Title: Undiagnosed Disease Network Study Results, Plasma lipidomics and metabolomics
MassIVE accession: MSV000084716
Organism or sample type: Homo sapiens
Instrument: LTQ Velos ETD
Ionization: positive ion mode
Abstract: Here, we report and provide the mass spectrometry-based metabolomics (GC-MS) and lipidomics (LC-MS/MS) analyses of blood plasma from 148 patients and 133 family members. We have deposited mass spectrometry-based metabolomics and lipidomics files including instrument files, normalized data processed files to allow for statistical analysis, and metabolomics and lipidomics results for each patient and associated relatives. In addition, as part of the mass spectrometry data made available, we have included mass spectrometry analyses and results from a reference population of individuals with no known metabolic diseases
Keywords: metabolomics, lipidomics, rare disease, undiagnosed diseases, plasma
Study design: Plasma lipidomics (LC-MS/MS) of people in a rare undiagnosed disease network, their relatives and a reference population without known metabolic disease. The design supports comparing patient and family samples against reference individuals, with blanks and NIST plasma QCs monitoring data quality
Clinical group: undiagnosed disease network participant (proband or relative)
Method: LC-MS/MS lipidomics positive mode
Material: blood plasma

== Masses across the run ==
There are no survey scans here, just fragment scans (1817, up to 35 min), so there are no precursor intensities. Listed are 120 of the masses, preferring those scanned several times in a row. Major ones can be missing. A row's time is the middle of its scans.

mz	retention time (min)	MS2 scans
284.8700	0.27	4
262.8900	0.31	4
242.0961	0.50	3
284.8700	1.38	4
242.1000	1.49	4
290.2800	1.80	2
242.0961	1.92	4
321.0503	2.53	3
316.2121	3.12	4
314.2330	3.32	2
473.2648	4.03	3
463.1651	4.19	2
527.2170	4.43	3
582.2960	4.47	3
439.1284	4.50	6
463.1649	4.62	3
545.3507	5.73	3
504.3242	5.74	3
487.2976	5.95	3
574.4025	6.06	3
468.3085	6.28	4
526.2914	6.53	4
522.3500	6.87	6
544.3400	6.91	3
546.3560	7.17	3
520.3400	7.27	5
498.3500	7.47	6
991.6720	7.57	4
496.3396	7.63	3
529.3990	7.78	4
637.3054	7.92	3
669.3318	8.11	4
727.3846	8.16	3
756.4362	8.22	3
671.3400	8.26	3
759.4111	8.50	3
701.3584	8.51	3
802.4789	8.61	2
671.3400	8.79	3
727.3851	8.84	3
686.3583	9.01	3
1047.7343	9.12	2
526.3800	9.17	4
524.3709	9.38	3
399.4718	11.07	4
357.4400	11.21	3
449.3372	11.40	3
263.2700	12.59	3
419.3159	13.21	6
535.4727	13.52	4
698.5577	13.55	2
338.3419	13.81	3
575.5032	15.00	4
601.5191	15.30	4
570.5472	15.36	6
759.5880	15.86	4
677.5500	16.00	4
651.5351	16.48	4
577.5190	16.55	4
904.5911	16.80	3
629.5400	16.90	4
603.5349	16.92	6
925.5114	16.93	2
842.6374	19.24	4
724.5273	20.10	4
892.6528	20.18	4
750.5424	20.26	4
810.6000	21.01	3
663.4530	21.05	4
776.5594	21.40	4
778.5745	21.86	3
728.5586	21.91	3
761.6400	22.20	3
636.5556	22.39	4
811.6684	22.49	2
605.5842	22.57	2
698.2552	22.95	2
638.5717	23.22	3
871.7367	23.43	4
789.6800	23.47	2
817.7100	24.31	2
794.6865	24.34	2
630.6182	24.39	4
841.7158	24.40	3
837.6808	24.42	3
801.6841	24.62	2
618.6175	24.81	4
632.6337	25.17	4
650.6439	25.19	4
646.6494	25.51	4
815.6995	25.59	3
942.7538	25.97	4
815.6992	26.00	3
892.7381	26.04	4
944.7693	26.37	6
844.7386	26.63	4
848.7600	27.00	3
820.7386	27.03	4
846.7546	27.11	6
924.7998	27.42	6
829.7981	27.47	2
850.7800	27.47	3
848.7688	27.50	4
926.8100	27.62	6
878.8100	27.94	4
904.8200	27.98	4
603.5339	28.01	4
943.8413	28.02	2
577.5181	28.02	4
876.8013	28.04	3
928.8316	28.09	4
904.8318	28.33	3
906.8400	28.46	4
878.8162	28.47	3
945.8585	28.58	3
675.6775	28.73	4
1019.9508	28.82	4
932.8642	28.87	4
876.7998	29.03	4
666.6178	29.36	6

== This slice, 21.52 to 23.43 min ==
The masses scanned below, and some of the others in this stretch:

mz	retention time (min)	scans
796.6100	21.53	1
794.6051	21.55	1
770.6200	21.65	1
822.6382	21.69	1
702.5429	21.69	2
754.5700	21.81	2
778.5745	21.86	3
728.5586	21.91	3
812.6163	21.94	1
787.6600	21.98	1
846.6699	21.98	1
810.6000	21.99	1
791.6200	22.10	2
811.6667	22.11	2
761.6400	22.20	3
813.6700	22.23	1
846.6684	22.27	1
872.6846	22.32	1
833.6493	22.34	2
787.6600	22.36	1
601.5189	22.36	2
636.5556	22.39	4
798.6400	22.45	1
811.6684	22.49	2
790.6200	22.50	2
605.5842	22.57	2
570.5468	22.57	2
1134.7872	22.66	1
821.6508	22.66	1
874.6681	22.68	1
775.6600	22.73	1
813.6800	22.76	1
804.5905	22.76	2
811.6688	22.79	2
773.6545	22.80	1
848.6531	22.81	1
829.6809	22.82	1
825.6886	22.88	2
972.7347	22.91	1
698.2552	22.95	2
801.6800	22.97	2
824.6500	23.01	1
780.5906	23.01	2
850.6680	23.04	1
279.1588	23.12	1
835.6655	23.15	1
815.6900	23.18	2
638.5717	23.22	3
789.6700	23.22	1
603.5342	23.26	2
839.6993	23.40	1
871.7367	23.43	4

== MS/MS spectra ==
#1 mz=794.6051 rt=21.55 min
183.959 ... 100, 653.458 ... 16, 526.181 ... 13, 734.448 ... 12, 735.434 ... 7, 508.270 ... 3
Best ion formula, uncertain: C46H85NO7P+. This scan alone may not settle the call. Much of the strong signal is not assigned to this ion.

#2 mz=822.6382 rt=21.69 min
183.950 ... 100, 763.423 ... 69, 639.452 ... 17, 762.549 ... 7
Best ion formula, uncertain: C48H89NO7P+. This scan alone may not settle the call. Much of the strong signal is not assigned to this ion.

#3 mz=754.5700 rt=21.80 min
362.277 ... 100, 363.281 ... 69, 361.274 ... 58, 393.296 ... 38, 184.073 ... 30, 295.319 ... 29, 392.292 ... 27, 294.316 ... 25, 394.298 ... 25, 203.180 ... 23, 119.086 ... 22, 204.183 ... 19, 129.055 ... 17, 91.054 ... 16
Fragments with one fitting formula: 129.055 C6H9O3+, 119.086 C9H11+, 91.054 C7H7+. Commonly read as 91.054 (benzyl or tropylium), though other structures fit.

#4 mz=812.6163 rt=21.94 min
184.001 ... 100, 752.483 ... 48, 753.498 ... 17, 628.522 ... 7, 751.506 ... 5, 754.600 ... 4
Probably PC 38:3, C46H86NO8P, as [M+H]+. (p = 0.82).
Assigned peaks:
- 184.001 C3H7NO6P+

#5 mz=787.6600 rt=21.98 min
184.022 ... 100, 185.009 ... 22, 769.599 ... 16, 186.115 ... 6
Best ion formula, uncertain: C45H90N2O6P+. What was isolated is the M+2 isotope of that ion.

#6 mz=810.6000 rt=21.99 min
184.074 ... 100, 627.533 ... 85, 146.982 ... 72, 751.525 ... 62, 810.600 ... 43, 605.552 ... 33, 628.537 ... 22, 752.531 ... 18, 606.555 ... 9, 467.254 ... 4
The ion is C44H86NNaO8P+. This scan alone may not settle the call. (p = 0.92).
Assigned peaks:
- 146.982 C2H5NaO4P+
- 605.552 C39H73O4+
- 751.525 C41H77NaO8P+
- 810.600 precursor

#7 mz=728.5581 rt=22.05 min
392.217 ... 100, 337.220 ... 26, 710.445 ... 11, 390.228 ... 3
Best ion formula, uncertain: C41H79NO7P+. This scan alone may not settle the call.

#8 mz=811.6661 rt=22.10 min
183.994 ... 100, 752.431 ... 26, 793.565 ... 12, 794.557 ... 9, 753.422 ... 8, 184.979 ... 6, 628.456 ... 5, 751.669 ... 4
Best ion formula, uncertain: C47H92N2O6P+. This scan alone may not settle the call.

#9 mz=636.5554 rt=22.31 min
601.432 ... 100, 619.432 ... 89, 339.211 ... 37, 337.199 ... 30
Best ion formula, uncertain: C39H74NO5+. This scan alone may not settle the call. Much of the strong signal is not assigned to this ion.

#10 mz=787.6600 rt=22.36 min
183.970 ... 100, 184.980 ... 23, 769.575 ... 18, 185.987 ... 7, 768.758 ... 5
Best ion formula, uncertain: C45H90N2O6P+. What was isolated is the M+2 isotope of that ion.

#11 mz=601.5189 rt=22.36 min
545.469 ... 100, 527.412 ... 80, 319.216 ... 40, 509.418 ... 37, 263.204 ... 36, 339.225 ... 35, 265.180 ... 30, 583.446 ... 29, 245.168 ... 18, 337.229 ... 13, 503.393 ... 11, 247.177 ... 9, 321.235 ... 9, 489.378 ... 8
Best ion formula, uncertain: C39H69O4+. This scan alone may not settle the call. Much of the strong signal is not assigned to this ion.

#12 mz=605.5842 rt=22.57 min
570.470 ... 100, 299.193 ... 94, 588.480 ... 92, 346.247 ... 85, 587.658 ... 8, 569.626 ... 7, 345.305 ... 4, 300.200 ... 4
Reads as inorganic or metal-containing ion. This scan alone may not settle the call. (p = 0.78)

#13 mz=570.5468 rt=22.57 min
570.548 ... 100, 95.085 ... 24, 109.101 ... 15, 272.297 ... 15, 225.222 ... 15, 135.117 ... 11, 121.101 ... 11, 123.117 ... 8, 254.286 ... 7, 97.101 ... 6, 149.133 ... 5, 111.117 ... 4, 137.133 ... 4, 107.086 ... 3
Best ion formula, uncertain: C35H72NO4+. This scan alone may not settle the call. (p = 0.68).
Assigned peaks:
- 95.085 C7H11+
- 97.101 C7H13+
- 107.086 C8H11+
- 109.101 C8H13+
- 111.117 C8H15+
- 121.101 C9H13+
- 123.117 C9H15+
- 135.117 C10H15+
- 137.133 C10H17+
- 149.133 C11H17+
- 225.222 C15H29O+
- 570.548 precursor

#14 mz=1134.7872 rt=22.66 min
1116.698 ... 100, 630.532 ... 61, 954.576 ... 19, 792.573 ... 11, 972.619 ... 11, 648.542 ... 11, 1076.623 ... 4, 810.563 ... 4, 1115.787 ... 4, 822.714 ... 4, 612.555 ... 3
Best ion formula, uncertain: C60H112NO18+. This scan alone may not settle the call. Much of the strong signal is not assigned to this ion.

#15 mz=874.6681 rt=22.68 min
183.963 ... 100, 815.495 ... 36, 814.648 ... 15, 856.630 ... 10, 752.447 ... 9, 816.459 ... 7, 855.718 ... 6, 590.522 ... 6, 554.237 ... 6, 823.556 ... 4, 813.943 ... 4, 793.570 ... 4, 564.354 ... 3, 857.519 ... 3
Best ion formula, uncertain: C52H93NO7P+. This scan alone may not settle the call.

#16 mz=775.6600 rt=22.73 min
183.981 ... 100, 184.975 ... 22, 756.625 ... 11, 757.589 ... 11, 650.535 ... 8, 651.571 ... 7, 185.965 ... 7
Best ion formula, uncertain: C44H90N2O6P+. What was isolated is the M+2 isotope of that ion.

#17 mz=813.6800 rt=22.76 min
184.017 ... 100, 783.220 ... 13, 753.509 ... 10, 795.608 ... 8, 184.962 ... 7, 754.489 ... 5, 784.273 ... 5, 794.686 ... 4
Probably SM 42:2;O2, C47H93N2O6P, as [M+H]+. This scan alone may not settle the call. (p = 0.77).
Assigned peaks:
- 184.017 C7H7NO3P+

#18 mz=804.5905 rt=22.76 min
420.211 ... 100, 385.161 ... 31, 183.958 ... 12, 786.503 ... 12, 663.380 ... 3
The ion is C47H83NO7P+. This scan alone may not settle the call.

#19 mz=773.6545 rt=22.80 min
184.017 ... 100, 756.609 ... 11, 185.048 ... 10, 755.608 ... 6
Best ion formula, uncertain: C44H90N2O6P+. This scan alone may not settle the call.

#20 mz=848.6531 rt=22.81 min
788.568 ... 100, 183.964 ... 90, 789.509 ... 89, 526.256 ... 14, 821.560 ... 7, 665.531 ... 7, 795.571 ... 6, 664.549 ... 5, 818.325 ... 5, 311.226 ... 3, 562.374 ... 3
Best ion formula, uncertain: C50H91NO7P+. This scan alone may not settle the call.

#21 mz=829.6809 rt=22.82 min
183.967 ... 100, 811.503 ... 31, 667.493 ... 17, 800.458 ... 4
Best ion formula, uncertain: C47H94N2O7P+. This scan alone may not settle the call.

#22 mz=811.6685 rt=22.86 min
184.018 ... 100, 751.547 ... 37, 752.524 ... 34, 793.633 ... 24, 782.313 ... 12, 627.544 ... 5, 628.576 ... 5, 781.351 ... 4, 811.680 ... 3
Probably SM 42:3;O2, C47H91N2O6P, as [M+H]+. This scan alone may not settle the call. (p = 0.75).
Assigned peaks:
- 793.633 C47H88NO6P+•

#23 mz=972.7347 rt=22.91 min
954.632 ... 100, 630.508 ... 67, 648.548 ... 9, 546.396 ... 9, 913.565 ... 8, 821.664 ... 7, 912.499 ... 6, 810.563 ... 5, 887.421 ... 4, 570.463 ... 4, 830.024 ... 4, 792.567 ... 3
Best ion formula, uncertain: C54H102NO13+. This scan alone may not settle the call.

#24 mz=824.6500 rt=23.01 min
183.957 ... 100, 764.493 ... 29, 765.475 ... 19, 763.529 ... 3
Best ion formula, uncertain: C48H91NO7P+. This scan alone may not settle the call. (p = 0.79)

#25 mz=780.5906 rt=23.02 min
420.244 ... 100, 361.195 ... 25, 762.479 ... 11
A weak lead: PE 40:3, C45H84NO8P, [M+H-H2O]+. This scan alone may not settle the call. (p = 0.56)

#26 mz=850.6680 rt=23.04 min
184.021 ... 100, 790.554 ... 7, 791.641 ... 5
Best ion formula, uncertain: C50H93NO7P+. This scan alone may not settle the call. Much of the strong signal is not assigned to this ion.

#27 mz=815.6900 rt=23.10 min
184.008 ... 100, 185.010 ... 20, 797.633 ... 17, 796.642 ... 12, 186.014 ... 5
Best ion formula, uncertain: C47H94N2O6P+. What was isolated is the M+2 isotope of that ion.

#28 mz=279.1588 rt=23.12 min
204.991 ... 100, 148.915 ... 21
Best ion formula, uncertain: C16H23O4+. Much of the strong signal is not assigned to this ion.

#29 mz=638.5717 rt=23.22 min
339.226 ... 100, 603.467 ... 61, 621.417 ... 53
The ion is C39H76NO5+. This scan alone may not settle the call. Much of the strong signal is not assigned to this ion.

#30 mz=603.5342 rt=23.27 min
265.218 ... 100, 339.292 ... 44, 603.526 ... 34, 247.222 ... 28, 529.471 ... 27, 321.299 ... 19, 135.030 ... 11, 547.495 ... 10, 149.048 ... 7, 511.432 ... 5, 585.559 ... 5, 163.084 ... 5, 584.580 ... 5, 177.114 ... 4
Best ion formula, uncertain: C39H71O4+.

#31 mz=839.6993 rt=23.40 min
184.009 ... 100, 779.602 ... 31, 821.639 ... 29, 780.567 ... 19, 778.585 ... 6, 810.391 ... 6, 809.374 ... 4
Best ion formula, uncertain: C49H96N2O6P+. This scan alone may not settle the call.

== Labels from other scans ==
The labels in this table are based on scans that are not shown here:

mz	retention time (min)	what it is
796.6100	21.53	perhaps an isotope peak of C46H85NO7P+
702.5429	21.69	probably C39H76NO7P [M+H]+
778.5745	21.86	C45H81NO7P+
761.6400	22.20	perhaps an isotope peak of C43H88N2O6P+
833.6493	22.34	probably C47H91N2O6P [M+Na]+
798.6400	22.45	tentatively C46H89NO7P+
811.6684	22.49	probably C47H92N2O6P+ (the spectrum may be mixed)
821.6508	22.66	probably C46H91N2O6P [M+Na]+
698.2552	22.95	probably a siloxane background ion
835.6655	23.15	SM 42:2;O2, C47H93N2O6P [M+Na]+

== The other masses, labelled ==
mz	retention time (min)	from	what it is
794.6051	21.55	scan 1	tentatively C46H85NO7P+ (the spectrum may be mixed)
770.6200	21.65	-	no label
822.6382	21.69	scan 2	tentatively C48H89NO7P+ (the spectrum may be mixed)
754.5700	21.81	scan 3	no label
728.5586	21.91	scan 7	tentatively C41H79NO7P+
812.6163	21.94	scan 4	likely PC 38:3, C46H86NO8P [M+H]+
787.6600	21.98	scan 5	perhaps an isotope peak of C45H90N2O6P+
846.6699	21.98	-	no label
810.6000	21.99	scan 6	probably C44H86NNaO8P+
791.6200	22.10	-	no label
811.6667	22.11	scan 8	tentatively C47H92N2O6P+
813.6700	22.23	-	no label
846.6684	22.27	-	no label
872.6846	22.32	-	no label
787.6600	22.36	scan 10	perhaps an isotope peak of C45H90N2O6P+
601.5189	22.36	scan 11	tentatively C39H69O4+ (the spectrum may be mixed)
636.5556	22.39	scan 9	tentatively C39H74NO5+ (the spectrum may be mixed)
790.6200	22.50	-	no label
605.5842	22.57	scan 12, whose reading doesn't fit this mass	no label
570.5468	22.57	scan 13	tentatively C35H72NO4+
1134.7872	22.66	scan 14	tentatively C60H112NO18+ (the spectrum may be mixed)
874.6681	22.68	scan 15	tentatively C52H93NO7P+
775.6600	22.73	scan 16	perhaps an isotope peak of C44H90N2O6P+
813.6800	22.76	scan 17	likely SM 42:2;O2, C47H93N2O6P [M+H]+
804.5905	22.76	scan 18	probably C47H83NO7P+
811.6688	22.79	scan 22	likely SM 42:3;O2, C47H91N2O6P [M+H]+
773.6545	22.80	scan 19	tentatively C44H90N2O6P+
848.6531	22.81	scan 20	tentatively C50H91NO7P+
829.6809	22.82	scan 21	tentatively C47H94N2O7P+
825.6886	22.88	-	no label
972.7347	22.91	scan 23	tentatively C54H102NO13+
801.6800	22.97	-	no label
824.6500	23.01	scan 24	tentatively C48H91NO7P+
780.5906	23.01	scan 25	tentatively PE 40:3, C45H84NO8P [M+H-H2O]+
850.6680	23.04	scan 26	tentatively C50H93NO7P+ (the spectrum may be mixed)
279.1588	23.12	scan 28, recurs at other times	tentatively C16H23O4+ (the spectrum may be mixed) (perhaps background, or a peak's tail)
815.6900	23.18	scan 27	perhaps an isotope peak of C47H94N2O6P+
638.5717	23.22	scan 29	probably C39H76NO5+ (the spectrum may be mixed)
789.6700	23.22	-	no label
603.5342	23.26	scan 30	tentatively C39H71O4+
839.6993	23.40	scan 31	tentatively C49H96N2O6P+
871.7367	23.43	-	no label